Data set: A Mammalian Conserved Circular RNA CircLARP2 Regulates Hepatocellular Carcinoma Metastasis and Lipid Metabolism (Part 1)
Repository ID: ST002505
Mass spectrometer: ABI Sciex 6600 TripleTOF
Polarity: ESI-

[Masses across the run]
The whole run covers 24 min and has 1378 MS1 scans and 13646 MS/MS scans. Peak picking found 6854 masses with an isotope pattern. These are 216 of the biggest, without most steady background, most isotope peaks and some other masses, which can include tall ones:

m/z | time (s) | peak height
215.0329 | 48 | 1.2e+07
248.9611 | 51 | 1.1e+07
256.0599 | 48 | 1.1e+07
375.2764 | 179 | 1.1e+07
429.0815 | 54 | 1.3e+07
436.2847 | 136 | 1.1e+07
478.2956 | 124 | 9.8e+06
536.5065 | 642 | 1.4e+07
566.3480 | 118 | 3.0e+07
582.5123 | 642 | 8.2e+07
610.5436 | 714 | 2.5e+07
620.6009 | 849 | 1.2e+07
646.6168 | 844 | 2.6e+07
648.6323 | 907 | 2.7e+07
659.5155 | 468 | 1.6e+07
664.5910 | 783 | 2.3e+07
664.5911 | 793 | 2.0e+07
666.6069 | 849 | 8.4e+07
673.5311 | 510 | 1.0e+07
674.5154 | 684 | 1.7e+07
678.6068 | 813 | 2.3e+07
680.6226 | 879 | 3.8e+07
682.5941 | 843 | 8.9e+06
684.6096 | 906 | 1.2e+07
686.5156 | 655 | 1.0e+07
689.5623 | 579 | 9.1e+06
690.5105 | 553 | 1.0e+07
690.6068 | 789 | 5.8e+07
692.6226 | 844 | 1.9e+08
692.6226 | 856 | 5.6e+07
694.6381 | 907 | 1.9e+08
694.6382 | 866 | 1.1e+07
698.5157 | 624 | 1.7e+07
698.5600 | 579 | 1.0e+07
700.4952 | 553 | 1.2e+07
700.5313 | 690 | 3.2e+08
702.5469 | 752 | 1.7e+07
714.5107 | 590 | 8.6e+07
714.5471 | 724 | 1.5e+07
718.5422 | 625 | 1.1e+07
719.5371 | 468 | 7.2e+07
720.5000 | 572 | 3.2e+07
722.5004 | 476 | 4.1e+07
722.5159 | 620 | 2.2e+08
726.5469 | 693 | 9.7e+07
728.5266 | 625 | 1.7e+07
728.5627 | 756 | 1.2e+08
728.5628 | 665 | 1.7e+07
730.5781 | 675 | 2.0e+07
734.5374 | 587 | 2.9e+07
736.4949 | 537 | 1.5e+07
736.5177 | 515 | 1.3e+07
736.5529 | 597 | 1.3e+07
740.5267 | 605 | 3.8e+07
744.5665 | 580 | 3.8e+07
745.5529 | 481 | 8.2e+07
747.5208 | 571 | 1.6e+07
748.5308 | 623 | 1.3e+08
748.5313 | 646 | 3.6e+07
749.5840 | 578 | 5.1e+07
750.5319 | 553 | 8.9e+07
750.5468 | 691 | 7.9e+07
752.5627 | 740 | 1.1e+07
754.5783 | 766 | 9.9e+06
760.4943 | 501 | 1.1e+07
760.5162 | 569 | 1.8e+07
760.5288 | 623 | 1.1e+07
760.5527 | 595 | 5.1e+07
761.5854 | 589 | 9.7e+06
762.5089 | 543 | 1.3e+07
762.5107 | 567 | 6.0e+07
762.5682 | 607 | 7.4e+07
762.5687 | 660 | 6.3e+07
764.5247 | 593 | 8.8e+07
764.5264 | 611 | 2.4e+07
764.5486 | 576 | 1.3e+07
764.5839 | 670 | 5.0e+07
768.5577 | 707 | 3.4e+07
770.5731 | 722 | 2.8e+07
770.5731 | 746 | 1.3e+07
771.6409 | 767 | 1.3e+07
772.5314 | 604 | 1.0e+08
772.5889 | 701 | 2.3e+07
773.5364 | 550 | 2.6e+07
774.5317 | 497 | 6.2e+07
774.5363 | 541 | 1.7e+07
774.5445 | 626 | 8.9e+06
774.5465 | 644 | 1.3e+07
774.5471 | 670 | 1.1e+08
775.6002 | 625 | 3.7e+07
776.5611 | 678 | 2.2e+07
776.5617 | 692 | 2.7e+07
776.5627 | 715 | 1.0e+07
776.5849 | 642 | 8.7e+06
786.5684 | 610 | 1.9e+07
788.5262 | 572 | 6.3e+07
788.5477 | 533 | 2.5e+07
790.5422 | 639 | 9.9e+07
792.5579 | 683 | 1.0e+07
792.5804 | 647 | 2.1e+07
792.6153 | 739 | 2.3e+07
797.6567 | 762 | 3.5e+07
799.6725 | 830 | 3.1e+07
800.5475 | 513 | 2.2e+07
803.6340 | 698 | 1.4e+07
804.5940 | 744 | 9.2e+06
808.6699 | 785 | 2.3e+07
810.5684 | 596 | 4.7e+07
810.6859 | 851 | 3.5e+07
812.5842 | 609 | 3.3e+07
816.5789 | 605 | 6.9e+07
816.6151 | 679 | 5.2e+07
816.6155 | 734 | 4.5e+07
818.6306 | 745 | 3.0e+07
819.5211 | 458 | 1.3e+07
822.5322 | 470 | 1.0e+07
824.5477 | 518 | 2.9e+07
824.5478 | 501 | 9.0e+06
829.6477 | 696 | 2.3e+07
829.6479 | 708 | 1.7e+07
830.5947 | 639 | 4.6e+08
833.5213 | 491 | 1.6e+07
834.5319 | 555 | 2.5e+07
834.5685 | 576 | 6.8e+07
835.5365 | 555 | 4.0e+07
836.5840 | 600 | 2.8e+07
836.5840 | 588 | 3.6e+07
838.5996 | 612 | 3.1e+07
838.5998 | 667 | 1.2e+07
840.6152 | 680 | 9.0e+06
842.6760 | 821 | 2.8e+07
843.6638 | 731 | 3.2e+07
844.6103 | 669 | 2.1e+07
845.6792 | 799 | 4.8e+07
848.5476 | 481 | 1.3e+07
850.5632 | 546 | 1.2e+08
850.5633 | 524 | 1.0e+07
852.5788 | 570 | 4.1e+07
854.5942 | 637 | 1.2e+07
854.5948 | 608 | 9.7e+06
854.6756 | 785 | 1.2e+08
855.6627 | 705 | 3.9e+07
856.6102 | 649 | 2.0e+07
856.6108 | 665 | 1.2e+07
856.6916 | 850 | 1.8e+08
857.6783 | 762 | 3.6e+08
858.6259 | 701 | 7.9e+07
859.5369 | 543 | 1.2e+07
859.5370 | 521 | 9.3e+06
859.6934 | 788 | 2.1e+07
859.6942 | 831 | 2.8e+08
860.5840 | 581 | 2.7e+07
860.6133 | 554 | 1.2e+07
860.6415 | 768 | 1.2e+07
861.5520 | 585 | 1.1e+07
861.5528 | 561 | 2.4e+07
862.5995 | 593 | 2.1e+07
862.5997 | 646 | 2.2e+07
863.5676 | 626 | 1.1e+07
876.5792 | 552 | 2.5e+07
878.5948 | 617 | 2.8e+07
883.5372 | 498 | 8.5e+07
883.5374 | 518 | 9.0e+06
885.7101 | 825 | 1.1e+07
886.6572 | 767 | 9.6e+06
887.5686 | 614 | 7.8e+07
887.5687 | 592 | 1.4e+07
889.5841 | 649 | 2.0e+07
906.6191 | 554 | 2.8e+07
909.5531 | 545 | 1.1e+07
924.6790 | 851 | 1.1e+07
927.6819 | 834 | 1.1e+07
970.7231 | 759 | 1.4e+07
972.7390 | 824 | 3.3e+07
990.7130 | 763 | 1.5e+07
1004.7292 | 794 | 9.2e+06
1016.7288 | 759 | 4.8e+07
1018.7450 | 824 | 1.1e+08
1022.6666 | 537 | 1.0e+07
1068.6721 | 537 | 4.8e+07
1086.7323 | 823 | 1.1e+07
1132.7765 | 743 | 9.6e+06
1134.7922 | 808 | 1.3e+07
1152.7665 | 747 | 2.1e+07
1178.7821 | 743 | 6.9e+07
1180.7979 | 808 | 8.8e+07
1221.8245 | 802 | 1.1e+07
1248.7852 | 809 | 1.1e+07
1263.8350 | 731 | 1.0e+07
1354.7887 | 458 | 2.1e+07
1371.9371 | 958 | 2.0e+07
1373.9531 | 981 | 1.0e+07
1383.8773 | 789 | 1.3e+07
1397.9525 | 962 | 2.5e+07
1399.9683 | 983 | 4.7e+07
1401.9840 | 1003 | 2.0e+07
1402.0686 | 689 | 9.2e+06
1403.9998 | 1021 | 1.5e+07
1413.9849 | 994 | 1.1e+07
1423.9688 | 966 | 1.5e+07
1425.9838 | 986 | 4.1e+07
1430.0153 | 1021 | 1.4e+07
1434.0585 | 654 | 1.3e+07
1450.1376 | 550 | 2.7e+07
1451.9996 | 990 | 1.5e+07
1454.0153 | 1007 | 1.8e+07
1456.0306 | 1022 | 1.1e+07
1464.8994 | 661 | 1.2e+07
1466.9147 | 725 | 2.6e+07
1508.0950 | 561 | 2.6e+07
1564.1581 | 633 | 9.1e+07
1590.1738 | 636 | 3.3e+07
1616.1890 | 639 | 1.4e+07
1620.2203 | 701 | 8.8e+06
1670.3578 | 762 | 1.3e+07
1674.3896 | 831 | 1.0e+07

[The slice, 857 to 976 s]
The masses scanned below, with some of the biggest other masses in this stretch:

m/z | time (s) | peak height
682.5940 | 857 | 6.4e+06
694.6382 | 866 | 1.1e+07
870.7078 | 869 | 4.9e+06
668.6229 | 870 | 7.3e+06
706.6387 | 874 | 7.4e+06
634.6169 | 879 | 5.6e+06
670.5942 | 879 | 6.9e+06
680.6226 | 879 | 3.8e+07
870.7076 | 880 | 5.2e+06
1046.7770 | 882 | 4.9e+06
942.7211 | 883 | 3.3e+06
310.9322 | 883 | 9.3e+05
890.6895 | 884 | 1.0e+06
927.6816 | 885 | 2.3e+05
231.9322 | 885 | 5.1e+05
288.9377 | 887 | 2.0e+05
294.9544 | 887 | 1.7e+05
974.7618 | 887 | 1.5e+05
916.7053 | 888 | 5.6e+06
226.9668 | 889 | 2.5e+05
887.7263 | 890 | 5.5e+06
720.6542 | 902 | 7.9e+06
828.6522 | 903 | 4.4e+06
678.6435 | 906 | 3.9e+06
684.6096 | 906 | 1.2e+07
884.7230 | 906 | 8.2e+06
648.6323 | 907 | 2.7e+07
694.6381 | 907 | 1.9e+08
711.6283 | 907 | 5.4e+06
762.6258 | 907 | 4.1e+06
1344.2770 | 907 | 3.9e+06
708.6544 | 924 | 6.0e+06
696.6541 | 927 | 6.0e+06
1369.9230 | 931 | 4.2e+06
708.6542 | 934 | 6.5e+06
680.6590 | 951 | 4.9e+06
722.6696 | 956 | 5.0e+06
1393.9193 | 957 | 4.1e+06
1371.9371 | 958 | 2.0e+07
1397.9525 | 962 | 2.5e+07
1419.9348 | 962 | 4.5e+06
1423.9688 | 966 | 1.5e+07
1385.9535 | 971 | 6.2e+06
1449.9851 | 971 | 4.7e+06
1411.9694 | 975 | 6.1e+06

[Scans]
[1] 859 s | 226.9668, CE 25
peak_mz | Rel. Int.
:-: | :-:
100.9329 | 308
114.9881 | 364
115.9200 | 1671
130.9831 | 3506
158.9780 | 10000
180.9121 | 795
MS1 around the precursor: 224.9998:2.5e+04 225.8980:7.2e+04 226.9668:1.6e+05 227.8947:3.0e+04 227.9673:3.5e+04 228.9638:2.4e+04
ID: Likely inorganic or metal-containing ion.

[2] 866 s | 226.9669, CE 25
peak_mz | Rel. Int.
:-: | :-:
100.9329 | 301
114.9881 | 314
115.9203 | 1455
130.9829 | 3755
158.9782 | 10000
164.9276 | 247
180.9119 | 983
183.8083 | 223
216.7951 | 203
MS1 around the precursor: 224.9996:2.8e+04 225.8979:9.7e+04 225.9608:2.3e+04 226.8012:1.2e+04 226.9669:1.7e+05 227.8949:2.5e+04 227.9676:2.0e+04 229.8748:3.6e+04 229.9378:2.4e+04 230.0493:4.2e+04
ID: Likely inorganic or metal-containing ion.

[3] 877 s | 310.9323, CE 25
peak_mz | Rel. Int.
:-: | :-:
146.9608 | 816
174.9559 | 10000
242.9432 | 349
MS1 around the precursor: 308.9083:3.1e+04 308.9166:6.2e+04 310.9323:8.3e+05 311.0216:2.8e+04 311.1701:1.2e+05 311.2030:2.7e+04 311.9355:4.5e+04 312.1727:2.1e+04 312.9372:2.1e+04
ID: Likely inorganic or metal-containing ion.

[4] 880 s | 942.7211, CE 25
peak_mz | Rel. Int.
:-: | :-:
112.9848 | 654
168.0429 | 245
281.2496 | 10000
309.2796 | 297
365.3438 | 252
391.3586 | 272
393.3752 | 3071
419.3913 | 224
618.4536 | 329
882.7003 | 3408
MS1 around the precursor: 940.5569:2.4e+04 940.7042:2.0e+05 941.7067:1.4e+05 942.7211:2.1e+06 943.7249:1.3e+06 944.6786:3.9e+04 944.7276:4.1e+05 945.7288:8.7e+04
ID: PC 18:1_26:1, C52H100NO8P, [M+HCOO]-; phosphatidylcholine by its class-specific fragments.
Fragment ions:
- m/z 882.7003 C51H97NO8P- (C2H4O2 lost)
- m/z 393.3752 C26H49O2-
- m/z 281.2496 C18H33O2-

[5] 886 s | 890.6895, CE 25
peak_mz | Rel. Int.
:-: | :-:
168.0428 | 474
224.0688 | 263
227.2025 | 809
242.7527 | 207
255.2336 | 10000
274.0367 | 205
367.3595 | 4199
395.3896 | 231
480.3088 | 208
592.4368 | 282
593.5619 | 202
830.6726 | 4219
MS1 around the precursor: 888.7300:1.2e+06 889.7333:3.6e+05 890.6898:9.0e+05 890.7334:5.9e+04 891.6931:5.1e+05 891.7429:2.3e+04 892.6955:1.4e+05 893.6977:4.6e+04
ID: Ion formula C49H97NO10P-; adduct and structure open. Likely class: Glycerophospholipids.
Fragment ions:
- m/z 367.3595 C24H47O2-
- m/z 255.2336 C16H31O2-
- m/z 227.2025 C14H27O2-
- m/z 168.0428 C4H11NO4P-

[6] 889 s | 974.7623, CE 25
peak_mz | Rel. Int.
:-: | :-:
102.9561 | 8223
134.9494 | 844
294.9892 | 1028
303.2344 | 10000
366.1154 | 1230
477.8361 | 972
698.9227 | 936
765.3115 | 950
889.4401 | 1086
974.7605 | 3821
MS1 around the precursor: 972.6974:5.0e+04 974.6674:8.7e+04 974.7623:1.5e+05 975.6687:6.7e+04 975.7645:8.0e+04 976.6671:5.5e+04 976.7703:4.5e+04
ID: Best ion formula, uncertain: C58H105NO8P-.

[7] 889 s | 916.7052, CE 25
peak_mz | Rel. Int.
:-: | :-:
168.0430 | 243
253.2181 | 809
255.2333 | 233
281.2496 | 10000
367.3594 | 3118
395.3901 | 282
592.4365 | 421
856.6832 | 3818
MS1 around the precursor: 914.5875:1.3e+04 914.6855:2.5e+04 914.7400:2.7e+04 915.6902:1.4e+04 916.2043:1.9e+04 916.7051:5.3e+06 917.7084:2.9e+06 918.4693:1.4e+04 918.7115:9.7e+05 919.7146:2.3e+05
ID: Fragments are those of a phosphatidylcholine. Mass fits PC 18:1_24:0, C50H98NO8P, as [M+HCOO]-.
Fragment ions:
- m/z 856.6832 C49H95NO8P- (C2H4O2 lost)
- m/z 592.4365 C31H63NO7P-
- m/z 367.3594 C24H47O2-
- m/z 281.2496 C18H33O2-
- m/z 253.2181 C16H29O2-

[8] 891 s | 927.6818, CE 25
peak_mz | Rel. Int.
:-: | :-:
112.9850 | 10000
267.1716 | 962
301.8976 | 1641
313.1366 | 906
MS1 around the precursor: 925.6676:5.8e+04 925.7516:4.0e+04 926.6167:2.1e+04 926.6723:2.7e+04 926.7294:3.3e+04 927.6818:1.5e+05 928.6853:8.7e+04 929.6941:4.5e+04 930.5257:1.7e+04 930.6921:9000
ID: Best ion formula, uncertain: C49H97N2NaO10P-. Another ion of the same compound would help confirm this.
Fragment ions:
- m/z 267.1716 C14H23N2O3-
- m/z 112.9850 C2H2NaO4-

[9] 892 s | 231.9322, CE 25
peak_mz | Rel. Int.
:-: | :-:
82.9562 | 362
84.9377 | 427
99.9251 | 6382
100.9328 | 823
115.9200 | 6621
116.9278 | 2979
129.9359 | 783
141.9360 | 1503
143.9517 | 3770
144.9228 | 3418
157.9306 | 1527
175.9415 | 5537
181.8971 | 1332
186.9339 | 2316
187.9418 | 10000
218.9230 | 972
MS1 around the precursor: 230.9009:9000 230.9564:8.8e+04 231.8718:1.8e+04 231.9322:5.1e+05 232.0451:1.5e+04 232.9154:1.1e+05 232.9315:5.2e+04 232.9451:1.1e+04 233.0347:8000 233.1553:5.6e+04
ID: Likely inorganic or metal-containing ion.

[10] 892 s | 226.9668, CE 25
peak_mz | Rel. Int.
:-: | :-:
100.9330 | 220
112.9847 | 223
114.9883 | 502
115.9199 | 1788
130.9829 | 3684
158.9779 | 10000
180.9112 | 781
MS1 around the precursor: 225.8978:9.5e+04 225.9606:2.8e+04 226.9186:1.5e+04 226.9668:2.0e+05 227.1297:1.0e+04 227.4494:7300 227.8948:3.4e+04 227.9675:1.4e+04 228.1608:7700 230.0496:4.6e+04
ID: Likely inorganic or metal-containing ion.

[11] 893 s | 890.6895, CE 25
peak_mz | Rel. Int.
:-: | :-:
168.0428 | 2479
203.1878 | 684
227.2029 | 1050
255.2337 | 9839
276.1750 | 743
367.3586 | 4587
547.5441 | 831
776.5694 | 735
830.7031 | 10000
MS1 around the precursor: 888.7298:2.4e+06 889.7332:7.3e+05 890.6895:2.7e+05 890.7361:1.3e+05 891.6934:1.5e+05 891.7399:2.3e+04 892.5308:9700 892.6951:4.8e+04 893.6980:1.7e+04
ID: Best ion formula, uncertain: C49H97NO10P-. Likely class: Glycerophospholipids.
Fragment ions:
- m/z 367.3586 C24H47O2-
- m/z 276.1750 C13H27NO3P-
- m/z 255.2337 C16H31O2-
- m/z 227.2029 C14H27O2-
- m/z 168.0428 C4H11NO4P-

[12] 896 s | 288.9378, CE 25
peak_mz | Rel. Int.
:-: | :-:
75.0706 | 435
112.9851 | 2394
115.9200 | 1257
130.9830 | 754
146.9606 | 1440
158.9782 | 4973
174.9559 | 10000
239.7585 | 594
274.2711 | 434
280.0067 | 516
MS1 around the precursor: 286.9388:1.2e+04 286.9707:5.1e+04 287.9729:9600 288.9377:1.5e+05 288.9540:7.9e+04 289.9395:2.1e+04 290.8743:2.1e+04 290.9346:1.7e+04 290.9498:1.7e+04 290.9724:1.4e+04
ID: Likely inorganic or metal-containing ion.

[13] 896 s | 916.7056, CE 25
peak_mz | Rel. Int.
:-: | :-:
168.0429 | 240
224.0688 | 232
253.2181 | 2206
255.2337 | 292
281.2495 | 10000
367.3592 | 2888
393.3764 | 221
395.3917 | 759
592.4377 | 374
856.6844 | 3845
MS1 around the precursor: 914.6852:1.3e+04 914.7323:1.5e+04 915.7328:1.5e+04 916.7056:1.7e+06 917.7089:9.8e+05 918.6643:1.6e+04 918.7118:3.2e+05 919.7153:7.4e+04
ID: PC 18:1_24:0, C50H98NO8P, [M+HCOO]-; phosphatidylcholine by its class-specific fragments.
Fragment ions:
- m/z 856.6844 C49H95NO8P- (C2H4O2 lost)
- m/z 395.3917 C26H51O2-
- m/z 367.3592 C24H47O2-
- m/z 281.2495 C18H33O2-
- m/z 253.2181 C16H29O2-

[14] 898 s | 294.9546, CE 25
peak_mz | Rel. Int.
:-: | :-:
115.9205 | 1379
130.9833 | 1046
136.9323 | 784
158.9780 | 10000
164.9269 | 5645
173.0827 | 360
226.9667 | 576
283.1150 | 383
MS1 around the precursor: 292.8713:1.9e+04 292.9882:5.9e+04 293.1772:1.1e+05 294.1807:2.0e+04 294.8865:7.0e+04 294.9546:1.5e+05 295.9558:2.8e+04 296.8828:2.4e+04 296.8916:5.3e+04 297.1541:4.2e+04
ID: Likely inorganic or metal-containing ion.

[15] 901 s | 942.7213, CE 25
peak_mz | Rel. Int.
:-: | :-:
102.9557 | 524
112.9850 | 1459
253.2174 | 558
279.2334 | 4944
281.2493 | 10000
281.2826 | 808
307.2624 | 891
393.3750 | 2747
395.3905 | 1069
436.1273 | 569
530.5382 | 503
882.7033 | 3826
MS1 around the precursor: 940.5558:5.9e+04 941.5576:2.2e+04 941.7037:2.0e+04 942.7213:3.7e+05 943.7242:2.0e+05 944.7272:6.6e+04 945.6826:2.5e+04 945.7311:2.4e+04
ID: Fragments are those of a phosphatidylcholine. Mass fits PC 44:2, C52H100NO8P, as [M+HCOO]-. Only the total of carbons and double bonds is known.
Fragment ions:
- m/z 395.3905 C26H51O2-
- m/z 393.3750 C26H49O2-
- m/z 281.2493 C18H33O2-
- m/z 279.2334 C18H31O2-
- m/z 253.2174 C16H29O2-

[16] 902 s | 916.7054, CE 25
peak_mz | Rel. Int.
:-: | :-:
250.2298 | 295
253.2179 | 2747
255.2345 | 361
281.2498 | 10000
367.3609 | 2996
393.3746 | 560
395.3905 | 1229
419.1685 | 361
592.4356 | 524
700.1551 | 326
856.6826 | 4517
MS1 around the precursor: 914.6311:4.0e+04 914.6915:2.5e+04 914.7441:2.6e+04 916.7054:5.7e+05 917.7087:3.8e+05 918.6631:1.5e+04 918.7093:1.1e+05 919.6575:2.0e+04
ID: Lipid: PC 42:1 (C50H98NO8P, [M+HCOO]-).
Fragment ions:
- m/z 856.6826 C49H95NO8P- (C2H4O2 lost)
- m/z 592.4356 C31H63NO7P-
- m/z 395.3905 C26H51O2-
- m/z 393.3746 C26H49O2-
- m/z 281.2498 C18H33O2-
- m/z 253.2179 C16H29O2-

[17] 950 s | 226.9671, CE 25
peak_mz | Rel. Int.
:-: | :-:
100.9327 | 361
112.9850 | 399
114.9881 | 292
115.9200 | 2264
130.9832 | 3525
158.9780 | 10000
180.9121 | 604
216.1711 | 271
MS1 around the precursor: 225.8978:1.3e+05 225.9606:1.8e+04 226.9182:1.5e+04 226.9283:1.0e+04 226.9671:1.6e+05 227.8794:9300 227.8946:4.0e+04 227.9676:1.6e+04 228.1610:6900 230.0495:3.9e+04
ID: Likely inorganic or metal-containing ion.

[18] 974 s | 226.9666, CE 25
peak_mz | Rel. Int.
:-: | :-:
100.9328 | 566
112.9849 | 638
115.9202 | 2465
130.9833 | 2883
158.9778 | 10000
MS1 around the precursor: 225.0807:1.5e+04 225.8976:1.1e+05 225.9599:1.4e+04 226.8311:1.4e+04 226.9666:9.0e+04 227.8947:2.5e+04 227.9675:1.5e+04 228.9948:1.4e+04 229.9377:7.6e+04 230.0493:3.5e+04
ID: Likely inorganic or metal-containing ion.

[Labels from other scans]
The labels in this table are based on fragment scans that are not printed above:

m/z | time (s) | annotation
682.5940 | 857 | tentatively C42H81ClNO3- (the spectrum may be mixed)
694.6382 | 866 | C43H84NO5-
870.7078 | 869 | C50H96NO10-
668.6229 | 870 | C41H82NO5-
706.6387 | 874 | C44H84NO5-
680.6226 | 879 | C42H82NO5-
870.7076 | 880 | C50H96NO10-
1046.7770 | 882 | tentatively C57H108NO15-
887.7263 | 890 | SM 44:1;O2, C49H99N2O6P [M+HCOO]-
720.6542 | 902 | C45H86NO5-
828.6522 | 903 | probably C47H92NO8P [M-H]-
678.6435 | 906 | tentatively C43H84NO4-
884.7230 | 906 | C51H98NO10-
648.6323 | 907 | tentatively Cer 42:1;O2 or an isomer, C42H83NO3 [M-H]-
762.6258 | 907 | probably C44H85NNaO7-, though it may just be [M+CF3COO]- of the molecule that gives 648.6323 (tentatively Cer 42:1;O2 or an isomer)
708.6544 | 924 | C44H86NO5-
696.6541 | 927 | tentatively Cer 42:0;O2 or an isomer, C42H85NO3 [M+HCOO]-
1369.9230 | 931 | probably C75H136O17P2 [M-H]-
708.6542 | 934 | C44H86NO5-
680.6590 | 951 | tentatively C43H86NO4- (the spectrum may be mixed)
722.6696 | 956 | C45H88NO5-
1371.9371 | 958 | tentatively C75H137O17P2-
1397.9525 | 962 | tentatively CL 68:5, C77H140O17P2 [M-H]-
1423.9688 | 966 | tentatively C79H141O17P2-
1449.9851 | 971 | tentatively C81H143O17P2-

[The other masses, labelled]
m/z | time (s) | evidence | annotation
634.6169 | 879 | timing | probably [M-H]- of the molecule that gives 680.6226 (C41H81NO3)
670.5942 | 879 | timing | probably [M+Cl]- of the molecule that gives 680.6226 (C41H81NO3)
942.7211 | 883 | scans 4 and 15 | PC 18:1_26:1, C52H100NO8P [M+HCOO]-
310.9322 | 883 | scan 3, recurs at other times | probably an inorganic or metal-containing ion (perhaps background, or a peak's tail)
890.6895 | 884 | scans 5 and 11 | C49H97NO10P-
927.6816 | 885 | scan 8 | tentatively C49H97N2NaO10P-
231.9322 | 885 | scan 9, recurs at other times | probably an inorganic or metal-containing ion (perhaps background, or a peak's tail)
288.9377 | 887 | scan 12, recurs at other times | probably an inorganic or metal-containing ion (perhaps background, or a peak's tail)
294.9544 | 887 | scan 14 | probably an inorganic or metal-containing ion
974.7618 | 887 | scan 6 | tentatively C58H105NO8P-
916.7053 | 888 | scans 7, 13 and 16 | PC 18:1_24:0, C50H98NO8P [M+HCOO]-
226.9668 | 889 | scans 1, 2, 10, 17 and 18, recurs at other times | probably an inorganic or metal-containing ion (perhaps background, or a peak's tail)
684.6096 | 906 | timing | probably [M+Cl]- of the molecule that gives 648.6323 (tentatively Cer 42:1;O2 or an isomer)
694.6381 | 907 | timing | probably [M+HCOO]- of the molecule that gives 648.6323 (tentatively Cer 42:1;O2 or an isomer)
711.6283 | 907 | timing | probably [M+NO3]- of the molecule that gives 648.6323 (tentatively Cer 42:1;O2 or an isomer)
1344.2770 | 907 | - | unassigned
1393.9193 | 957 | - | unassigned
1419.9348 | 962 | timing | probably [M+Na-2H]- of the molecule that gives 1397.9525 (tentatively CL 68:5)
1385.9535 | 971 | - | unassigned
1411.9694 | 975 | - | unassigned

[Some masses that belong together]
- At 879 s, 3 masses probably come from one molecule, C41H81NO3: 680.6226 [M+HCOO]-, 634.6169 [M-H]- and 670.5942 [M+Cl]-.
- At 907 s, 4 masses probably come from one molecule, tentatively Cer 42:1;O2 or an isomer (C42H83NO3): 648.6323 [M-H]-, 694.6381 [M+HCOO]-, 684.6096 [M+Cl]- and 711.6283 [M+NO3]-.
- At 962 s, 2 masses probably come from one molecule, tentatively CL 68:5 (C77H140O17P2): 1397.9525 [M-H]- and 1419.9348 [M+Na-2H]-.